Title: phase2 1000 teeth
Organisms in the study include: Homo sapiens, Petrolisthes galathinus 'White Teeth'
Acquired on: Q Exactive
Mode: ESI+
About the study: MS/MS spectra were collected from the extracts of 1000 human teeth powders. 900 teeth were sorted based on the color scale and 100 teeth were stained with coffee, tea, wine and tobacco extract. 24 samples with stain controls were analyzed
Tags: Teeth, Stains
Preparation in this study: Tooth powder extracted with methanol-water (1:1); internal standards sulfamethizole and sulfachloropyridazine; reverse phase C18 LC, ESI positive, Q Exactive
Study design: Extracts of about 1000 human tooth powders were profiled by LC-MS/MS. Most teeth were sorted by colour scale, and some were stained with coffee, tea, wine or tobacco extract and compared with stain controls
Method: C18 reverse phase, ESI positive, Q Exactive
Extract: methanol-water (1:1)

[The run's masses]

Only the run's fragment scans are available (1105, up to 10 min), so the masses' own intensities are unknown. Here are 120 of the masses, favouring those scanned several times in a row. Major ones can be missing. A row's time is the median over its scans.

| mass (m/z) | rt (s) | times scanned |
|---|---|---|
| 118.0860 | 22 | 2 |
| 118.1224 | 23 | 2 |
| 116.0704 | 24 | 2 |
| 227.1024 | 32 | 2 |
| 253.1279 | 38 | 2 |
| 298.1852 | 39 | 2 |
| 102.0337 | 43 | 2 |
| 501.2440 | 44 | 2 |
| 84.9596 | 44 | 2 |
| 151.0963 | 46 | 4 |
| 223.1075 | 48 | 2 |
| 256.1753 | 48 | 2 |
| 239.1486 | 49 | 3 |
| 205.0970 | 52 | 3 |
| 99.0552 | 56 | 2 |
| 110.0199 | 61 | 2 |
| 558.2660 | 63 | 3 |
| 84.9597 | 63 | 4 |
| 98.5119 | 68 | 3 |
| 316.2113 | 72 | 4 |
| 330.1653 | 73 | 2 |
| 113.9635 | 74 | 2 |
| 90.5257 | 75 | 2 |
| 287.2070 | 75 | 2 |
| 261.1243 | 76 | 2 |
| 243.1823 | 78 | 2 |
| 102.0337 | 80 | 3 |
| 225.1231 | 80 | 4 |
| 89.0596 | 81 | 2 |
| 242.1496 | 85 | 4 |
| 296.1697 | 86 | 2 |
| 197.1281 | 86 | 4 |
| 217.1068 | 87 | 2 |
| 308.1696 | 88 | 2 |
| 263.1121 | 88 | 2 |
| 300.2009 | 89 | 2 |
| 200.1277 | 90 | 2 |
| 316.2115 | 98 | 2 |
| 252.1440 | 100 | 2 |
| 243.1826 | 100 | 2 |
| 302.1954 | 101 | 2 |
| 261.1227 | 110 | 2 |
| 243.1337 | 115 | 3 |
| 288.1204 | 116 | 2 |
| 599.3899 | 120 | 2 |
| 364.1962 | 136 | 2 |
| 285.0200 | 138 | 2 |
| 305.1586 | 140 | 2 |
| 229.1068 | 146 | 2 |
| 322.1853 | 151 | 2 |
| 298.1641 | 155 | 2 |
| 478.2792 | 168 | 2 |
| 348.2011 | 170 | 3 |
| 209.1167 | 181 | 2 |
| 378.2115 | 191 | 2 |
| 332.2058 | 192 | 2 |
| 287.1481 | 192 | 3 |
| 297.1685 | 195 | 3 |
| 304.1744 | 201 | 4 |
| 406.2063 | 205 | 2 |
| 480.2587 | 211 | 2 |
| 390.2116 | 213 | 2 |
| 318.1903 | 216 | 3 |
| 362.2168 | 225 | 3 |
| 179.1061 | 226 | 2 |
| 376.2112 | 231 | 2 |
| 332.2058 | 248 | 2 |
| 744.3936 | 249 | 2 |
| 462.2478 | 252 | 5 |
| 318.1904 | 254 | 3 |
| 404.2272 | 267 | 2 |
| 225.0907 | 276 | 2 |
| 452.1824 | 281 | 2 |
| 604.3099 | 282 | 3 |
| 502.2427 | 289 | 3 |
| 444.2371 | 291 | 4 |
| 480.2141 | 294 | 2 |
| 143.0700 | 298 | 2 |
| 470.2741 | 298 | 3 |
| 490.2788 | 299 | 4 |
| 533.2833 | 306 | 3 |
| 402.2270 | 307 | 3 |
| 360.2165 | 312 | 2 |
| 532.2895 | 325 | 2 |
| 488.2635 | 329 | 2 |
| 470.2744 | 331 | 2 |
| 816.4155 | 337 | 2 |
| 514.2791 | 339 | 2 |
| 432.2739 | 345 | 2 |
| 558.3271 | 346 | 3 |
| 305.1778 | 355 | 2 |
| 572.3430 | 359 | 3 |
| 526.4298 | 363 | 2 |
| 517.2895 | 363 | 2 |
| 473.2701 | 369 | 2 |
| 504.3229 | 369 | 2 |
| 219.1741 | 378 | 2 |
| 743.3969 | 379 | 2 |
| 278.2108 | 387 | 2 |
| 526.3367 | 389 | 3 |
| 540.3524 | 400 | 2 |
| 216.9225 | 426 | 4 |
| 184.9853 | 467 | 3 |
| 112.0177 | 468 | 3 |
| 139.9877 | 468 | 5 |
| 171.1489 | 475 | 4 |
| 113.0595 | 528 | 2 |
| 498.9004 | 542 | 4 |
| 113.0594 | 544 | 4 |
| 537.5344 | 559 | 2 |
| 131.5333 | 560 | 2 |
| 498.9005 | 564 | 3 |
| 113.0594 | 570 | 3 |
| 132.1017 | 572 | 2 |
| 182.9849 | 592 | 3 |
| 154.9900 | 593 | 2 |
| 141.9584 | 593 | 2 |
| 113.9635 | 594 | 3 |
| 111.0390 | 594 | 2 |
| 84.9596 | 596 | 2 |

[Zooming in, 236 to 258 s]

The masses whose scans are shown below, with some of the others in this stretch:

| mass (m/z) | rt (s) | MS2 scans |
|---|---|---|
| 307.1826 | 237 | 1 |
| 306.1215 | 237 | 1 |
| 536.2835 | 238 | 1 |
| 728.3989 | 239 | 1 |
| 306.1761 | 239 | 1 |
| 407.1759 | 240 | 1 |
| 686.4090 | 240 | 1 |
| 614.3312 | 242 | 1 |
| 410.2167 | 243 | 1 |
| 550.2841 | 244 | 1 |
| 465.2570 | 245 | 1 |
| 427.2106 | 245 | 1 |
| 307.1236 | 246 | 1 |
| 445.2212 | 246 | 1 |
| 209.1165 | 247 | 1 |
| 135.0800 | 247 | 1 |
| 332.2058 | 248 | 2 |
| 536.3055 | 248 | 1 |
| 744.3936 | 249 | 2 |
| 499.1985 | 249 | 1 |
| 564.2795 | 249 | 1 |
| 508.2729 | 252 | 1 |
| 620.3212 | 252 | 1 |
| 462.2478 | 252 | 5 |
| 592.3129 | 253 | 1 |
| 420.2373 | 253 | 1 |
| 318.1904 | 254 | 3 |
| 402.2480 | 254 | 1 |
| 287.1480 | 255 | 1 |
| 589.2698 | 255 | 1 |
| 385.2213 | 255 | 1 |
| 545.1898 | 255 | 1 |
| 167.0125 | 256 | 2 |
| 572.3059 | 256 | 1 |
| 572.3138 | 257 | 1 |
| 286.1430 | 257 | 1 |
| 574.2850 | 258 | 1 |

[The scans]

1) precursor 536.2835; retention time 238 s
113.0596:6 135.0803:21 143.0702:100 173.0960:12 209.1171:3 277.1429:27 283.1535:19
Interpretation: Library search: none. Tentative formulas, best first: C28H42NO9+, score 0.73. If right, neutral C28H38O9, [M+NH4]+. If C28H42NO9+: assigned product ions: 283.1535 C15H23O5+, 277.1429 C16H21O4+, 173.0960 C12H13O+, 143.0702 C7H11O3+, 135.0803 C9H11O+, 113.0596 C6H9O2+.

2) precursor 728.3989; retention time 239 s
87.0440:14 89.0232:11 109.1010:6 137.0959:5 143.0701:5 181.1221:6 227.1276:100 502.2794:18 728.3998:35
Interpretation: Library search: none. Tentative formulas, best first: C40H58NO11+, score 0.55. If C40H58NO11+: fragments: 502.2794 C28H40NO7+, 227.1276 C12H19O4+, 181.1221 C11H17O2+, 143.0701 C7H11O3+, 137.0959 C9H13O+, 109.1010 C8H13+, 89.0232 C3H5O3+, 87.0440 C4H7O2+.

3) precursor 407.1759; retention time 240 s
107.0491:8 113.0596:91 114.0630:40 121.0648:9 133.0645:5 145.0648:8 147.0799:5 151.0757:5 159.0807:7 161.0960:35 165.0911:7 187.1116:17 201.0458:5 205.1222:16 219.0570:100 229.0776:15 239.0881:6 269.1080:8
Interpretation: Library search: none. No confident formula. Low-mass fragments fit 121.0648 C8H9O+, 113.0596 C6H9O2+, 107.0491 C7H7O+.

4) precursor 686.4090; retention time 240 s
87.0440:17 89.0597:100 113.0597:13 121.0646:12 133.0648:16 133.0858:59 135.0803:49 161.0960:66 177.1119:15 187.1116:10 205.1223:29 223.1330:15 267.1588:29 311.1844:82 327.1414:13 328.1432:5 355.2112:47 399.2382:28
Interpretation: Likely formula C35H56O12 ([M+NH4]+, ion C35H60NO12+). Confidence 0.95.
Structure candidates for C35H56O12 [M+NH4]+, most likely first:
  CC(C)(c1ccc(OCCOCCOCCOCCOCCO)cc1)c1ccc(OCCOCCOCCOCCOCCO)cc1, p=18%
  CC(C)(c1ccc(OCCOCCOCCOCCO)cc1)c1ccc(OCCOCCOCCOCCOCCOCCO)cc1 (in silico), p=7%
  not listed, p=75%
Annotated peaks:
  87.0440 = C4H7O2+
  89.0597 = C4H9O2+
  113.0597 = C6H9O2+
  121.0646 = C8H9O+
  133.0648 = C9H9O+
  133.0858 = C6H13O3+
  135.0803 = C9H11O+
  161.0960 = C11H13O+
  177.1119 = C8H17O4+
  187.1116 = C13H15O+
  205.1223 = C13H17O2+
  223.1330 = C13H19O3+
  267.1588 = C15H23O4+
  311.1844 = C17H27O5+
  355.2112 = C19H31O6+
  399.2382 = C21H35O7+

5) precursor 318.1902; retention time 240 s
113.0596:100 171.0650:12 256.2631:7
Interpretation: Tentative composition C15H28NO6+. Confidence 0.68.
Annotated peaks:
  113.0596 = C6H9O2+
  171.0650 = C8H11O4+

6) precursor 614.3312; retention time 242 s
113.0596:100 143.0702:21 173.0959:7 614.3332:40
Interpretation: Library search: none. Tentative formulas, best first: C34H48NO9+, score 0.70. If C34H48NO9+: assigned ions: 173.0959 C12H13O+, 143.0702 C7H11O3+, 113.0596 C6H9O2+.

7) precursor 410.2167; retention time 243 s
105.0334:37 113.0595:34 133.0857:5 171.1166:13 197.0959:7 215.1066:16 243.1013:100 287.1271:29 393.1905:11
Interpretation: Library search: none. No confident formula. Precursor loses NH3 to 393.1905. Low-mass fragments fit 171.1166 C13H15+.

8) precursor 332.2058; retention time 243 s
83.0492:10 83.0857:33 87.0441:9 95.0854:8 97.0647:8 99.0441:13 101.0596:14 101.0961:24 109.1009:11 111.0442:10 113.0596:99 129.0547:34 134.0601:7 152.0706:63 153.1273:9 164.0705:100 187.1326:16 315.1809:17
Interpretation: Composition C16H30NO6+; not identified further. Confidence 0.93.
Annotated peaks:
  83.0492 = C5H7O+
  83.0857 = C6H11+
  87.0441 = C4H7O2+
  95.0854 = C7H11+
  97.0647 = C6H9O+
  99.0441 = C5H7O2+
  101.0596 = C5H9O2+
  101.0961 = C6H13O+
  109.1009 = C8H13+
  111.0442 = C6H7O2+
  113.0596 = C6H9O2+
  129.0547 = C6H9O3+
  152.0706 = C8H10NO2+
  153.1273 = C10H17O+
  164.0705 = C9H10NO2+
  187.1326 = C10H19O3+
  315.1809 = C16H27O6+ (NH3 lost)

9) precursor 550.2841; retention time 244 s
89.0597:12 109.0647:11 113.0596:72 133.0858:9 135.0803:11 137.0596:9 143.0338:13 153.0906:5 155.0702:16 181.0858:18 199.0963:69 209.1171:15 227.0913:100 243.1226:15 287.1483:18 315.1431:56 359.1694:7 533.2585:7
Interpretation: Likely formula C25H40O12 ([M+NH4]+, ion C25H44NO12+). Confidence 0.93.
Annotated peaks:
  89.0597 = C4H9O2+
  109.0647 = C7H9O+
  113.0596 = C6H9O2+
  133.0858 = C6H13O3+
  135.0803 = C9H11O+
  137.0596 = C8H9O2+
  143.0338 = C6H7O4+
  153.0906 = C9H13O2+
  155.0702 = C8H11O3+
  181.0858 = C10H13O3+
  199.0963 = C10H15O4+
  209.1171 = C12H17O3+
  227.0913 = C11H15O5+
  243.1226 = C12H19O5+
  287.1483 = C14H23O6+
  315.1431 = C15H23O7+
  359.1694 = C17H27O8+
  533.2585 = C25H41O12+ (NH3 lost)

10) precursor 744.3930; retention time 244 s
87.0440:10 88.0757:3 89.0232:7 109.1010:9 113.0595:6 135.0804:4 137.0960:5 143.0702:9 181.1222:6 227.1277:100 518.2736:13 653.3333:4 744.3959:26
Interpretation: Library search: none. Tentative formulas, best first: C40H58NO12+, score 0.35. Low-mass fragments fit 143.0702 C7H11O3+, 109.1010 C8H13+, 89.0232 C3H5O3+, 87.0440 C4H7O2+.

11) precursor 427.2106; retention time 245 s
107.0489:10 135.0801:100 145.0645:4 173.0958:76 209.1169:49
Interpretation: Composition C25H31O6+; not identified further. Confidence 0.98. Likely class: Benzene and substituted derivatives.
Annotated peaks:
  107.0489 = C7H7O+
  135.0801 = C9H11O+
  173.0958 = C12H13O+
  209.1169 = C12H17O3+

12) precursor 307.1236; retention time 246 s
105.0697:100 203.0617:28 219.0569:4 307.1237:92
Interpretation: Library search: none. Tentative formulas, best first: C16H17F2N2O2+, score 0.30; C10H19N4O7+, score 0.08. Low-mass fragments fit 105.0697 C8H9+.

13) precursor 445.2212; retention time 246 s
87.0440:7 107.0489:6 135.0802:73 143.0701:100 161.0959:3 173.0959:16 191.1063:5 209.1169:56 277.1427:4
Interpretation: Likely formula C25H32O7 ([M+H]+, ion C25H33O7+). Confidence 0.98.
Structure candidates for C25H32O7 [M+H]+, most likely first:
  C=C(C)C(=O)OCC(O)COc1ccc(C(C)(C)c2ccc(OCC(O)CO)cc2)cc1 (in silico), p=19%
  CC=CC(=O)OCC(O)COc1ccc(C(C)(C)c2ccc(OCC(O)CO)cc2)cc1 (in silico), p=3%
  not listed, p=78%
Annotated peaks:
  87.0440 = C4H7O2+
  107.0489 = C7H7O+
  135.0802 = C9H11O+
  143.0701 = C7H11O3+
  173.0959 = C12H13O+
  191.1063 = C12H15O2+
  209.1169 = C12H17O3+

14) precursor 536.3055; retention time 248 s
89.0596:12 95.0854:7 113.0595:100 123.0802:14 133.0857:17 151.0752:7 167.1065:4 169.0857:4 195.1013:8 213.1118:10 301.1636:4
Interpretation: Likely formula C25H42O11 ([M+NH4]+, ion C25H46NO11+). Confidence 0.77. Likely class: Carboxylic acids and derivatives.
Annotated peaks:
  89.0596 = C4H9O2+
  95.0854 = C7H11+
  113.0595 = C6H9O2+
  123.0802 = C8H11O+
  133.0857 = C6H13O3+
  151.0752 = C9H11O2+
  195.1013 = C11H15O3+
  213.1118 = C11H17O4+

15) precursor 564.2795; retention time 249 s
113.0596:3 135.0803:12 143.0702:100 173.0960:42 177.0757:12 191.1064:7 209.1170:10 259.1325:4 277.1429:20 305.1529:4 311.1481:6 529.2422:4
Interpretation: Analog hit: {(Propane-2,2-diyl)bis[(4,1-phenylene)oxy]-2-hydroxypropane-3,1-diyl} bis(2-methylprop-2-enoate) | C=C(C)C(=O)OCC(O)COc1ccc(C(C)(C)c2ccc(OCC(O)COC(=O)C(=C)C)cc2)cc1 | [M+NH4]+ | delta +34.0055 | +H2O2. Formula C29H38O10, [M+NH4]+. Treat the relationship as a lead only.
Annotated peaks:
  135.0803 = C9H11O+
  143.0702 = C7H11O3+
  173.0960 = C12H13O+
  177.0757 = C7H13O5+
  191.1064 = C12H15O2+
  209.1170 = C12H17O3+
  259.1325 = C16H19O3+
  277.1429 = C16H21O4+
  305.1529 = C21H21O2+
  311.1481 = C16H23O6+
  529.2422 = C29H37O9+ (H2O + NH3 lost)

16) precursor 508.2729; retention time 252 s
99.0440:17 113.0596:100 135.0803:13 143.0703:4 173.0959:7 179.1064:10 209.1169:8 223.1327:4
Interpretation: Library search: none. Tentative formulas, best first: C23H42NO11+, score 0.51; C27H42NO6S+, score 0.11. If right, neutral C23H38O11, [M+NH4]+. If C23H42NO11+: assigned ions: 223.1327 C13H19O3+, 209.1169 C12H17O3+, 179.1064 C11H15O2+, 173.0959 C12H13O+, 143.0703 C7H11O3+, 135.0803 C9H11O+, 113.0596 C6H9O2+, 99.0440 C5H7O2+.

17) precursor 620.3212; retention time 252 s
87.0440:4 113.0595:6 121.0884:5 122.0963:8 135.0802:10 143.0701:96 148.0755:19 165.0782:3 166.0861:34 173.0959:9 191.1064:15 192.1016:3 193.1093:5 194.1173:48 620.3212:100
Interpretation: Tentative composition C36H46NO8+. Confidence 0.88.
Annotated peaks:
  113.0595 = C6H9O2+
  122.0963 = C8H12N+
  135.0802 = C9H11O+
  143.0701 = C7H11O3+
  148.0755 = C9H10NO+
  166.0861 = C9H12NO2+
  173.0959 = C12H13O+
  191.1064 = C12H15O2+
  194.1173 = C11H16NO2+
  620.3212 = C36H46NO8+ precursor

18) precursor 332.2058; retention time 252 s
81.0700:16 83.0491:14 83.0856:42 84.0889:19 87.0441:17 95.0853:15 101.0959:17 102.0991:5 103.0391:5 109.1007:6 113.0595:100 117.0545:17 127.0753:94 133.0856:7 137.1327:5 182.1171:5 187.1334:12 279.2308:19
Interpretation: Tentative composition C16H30NO6+. Confidence 0.80.
Annotated peaks:
  81.0700 = C6H9+
  83.0491 = C5H7O+
  83.0856 = C6H11+
  87.0441 = C4H7O2+
  95.0853 = C7H11+
  101.0959 = C6H13O+
  103.0391 = C4H7O3+
  109.1007 = C8H13+
  113.0595 = C6H9O2+
  117.0545 = C5H9O3+
  127.0753 = C7H11O2+
  133.0856 = C6H13O3+
  137.1327 = C10H17+
  182.1171 = C10H16NO2+
  187.1334 = C10H19O3+

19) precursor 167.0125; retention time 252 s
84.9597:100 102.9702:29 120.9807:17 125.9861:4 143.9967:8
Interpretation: Likely inorganic or metal-containing ion. Confidence 0.80.

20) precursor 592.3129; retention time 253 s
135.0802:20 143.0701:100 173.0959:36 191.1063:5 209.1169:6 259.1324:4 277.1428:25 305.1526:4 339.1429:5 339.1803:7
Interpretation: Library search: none. Tentative formulas, best first: C31H46NO10+, score 0.18. Low-mass fragments fit 143.0701 C7H11O3+.

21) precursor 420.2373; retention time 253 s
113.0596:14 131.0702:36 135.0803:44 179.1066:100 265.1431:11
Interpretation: Likely formula C23H30O6 ([M+NH4]+, ion C23H34NO6+). Confidence 0.97. Likely class: Benzene and substituted derivatives.
Annotated peaks:
  113.0596 = C6H9O2+
  131.0702 = C6H11O3+
  135.0803 = C9H11O+
  179.1066 = C11H15O2+
  265.1431 = C15H21O4+

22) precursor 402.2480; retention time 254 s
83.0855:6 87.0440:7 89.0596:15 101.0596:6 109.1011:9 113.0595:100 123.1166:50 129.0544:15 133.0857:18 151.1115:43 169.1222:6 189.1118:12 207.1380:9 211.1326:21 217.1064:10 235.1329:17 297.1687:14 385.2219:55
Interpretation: Likely formula C20H32O7 ([M+NH4]+, ion C20H36NO7+). Confidence 0.85.
Annotated peaks:
  83.0855 = C6H11+
  87.0440 = C4H7O2+
  89.0596 = C4H9O2+
  101.0596 = C5H9O2+
  109.1011 = C8H13+
  113.0595 = C6H9O2+
  123.1166 = C9H15+
  129.0544 = C6H9O3+
  133.0857 = C6H13O3+
  151.1115 = C10H15O+
  169.1222 = C10H17O2+
  189.1118 = C9H17O4+
  207.1380 = C13H19O2+
  211.1326 = C12H19O3+
  217.1064 = C10H17O5+
  297.1687 = C16H25O5+
  385.2219 = C20H33O7+ (NH3 lost)

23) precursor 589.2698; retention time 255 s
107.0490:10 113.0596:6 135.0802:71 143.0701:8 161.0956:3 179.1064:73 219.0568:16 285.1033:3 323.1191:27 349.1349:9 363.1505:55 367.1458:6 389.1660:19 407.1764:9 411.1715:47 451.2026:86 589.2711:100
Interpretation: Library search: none. Tentative formulas, best first: C34H38FN2O6+, score 0.47; C35H42O6P+, score 0.11. Low-mass fragments fit 143.0701 C7H11O3+, 113.0596 C6H9O2+, 107.0490 C7H7O+.

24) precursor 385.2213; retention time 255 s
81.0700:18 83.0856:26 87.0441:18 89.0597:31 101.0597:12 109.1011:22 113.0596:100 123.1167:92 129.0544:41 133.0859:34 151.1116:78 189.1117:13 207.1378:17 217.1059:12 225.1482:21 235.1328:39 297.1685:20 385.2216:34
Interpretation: Appears at about the same time as scan 22, and the two masses fit one molecule, C20H32O7, as [M+NH4]+ there and [M+H]+ here. So this ion is probably C20H33O7+.
Annotated peaks:
  81.0700 = C6H9+
  83.0856 = C6H11+
  87.0441 = C4H7O2+
  89.0597 = C4H9O2+
  101.0597 = C5H9O2+
  109.1011 = C8H13+
  113.0596 = C6H9O2+
  123.1167 = C9H15+
  129.0544 = C6H9O3+
  133.0859 = C6H13O3+
  151.1116 = C10H15O+
  189.1117 = C9H17O4+
  207.1378 = C13H19O2+
  217.1059 = C10H17O5+
  225.1482 = C13H21O3+
  235.1328 = C14H19O3+
  297.1685 = C16H25O5+ (C4H8O2 lost)
  385.2216 = C20H33O7+ precursor

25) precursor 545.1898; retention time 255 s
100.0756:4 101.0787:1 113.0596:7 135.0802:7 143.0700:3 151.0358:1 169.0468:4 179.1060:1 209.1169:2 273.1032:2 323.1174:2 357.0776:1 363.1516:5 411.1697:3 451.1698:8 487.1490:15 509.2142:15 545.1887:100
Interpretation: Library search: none. No confident formula. Precursor loses HCl to 509.2142. Low-mass fragments fit 113.0596 C6H9O2+, 100.0756 C5H10NO+.

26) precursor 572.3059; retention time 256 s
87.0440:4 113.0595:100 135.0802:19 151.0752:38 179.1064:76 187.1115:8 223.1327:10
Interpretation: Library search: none. Tentative formulas, best first: C28H46NO11+, score 0.77. If right, neutral C28H42O11, [M+NH4]+. If C28H46NO11+: fragments: 223.1327 C13H19O3+, 187.1115 C13H15O+, 179.1064 C11H15O2+, 151.0752 C9H11O2+, 135.0802 C9H11O+, 113.0595 C6H9O2+, 87.0440 C4H7O2+.

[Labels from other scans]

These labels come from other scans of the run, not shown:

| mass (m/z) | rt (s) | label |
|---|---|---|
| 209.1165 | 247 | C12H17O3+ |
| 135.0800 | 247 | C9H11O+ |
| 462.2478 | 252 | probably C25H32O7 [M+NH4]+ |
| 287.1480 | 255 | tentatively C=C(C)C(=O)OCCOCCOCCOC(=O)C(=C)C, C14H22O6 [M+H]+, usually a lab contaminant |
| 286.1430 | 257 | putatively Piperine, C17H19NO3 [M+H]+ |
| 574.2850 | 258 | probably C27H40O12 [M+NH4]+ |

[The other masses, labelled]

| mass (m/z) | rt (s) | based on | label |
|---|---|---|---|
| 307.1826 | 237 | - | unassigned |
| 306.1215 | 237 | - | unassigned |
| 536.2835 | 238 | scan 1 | unassigned |
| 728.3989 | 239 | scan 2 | unassigned |
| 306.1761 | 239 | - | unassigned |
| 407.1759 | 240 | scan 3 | unassigned |
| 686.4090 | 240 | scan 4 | probably C35H56O12 [M+NH4]+ |
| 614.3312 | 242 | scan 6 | unassigned |
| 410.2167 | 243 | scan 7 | unassigned |
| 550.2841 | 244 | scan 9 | probably C25H40O12 [M+NH4]+ |
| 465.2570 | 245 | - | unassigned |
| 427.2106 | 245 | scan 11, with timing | probably [M+H-H2O]+ of the molecule that gives 445.2212 (C25H32O7) |
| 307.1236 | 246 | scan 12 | unassigned |
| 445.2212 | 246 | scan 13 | probably C25H32O7 [M+H]+ |
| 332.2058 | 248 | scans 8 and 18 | C16H30NO6+ |
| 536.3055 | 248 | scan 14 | probably C25H42O11 [M+NH4]+ |
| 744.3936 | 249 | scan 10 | unassigned |
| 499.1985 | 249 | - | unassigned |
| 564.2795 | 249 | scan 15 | probably C29H38O10 [M+NH4]+ |
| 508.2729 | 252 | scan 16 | unassigned |
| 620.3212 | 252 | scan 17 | tentatively C36H46NO8+ |
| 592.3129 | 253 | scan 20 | unassigned |
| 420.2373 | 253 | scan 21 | probably C23H30O6 [M+NH4]+ |
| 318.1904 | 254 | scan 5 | tentatively C15H28NO6+ |
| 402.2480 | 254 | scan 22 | probably C20H32O7 [M+NH4]+ |
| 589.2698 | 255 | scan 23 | unassigned |
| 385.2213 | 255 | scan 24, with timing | probably [M+H]+ of the molecule that gives 402.2480 (C20H32O7) |
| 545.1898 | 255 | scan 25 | unassigned |
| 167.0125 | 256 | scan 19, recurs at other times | probably an inorganic or metal-containing ion (perhaps background, or a peak's tail) |
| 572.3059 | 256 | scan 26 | unassigned |
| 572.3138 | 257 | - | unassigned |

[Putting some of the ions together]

- At 246 s, 2 masses probably come from one molecule, C25H32O7: 445.2212 [M+H]+ and 427.2106 [M+H-H2O]+.
- At 254 s, 2 masses probably come from one molecule, C20H32O7: 402.2480 [M+NH4]+ and 385.2213 [M+H]+.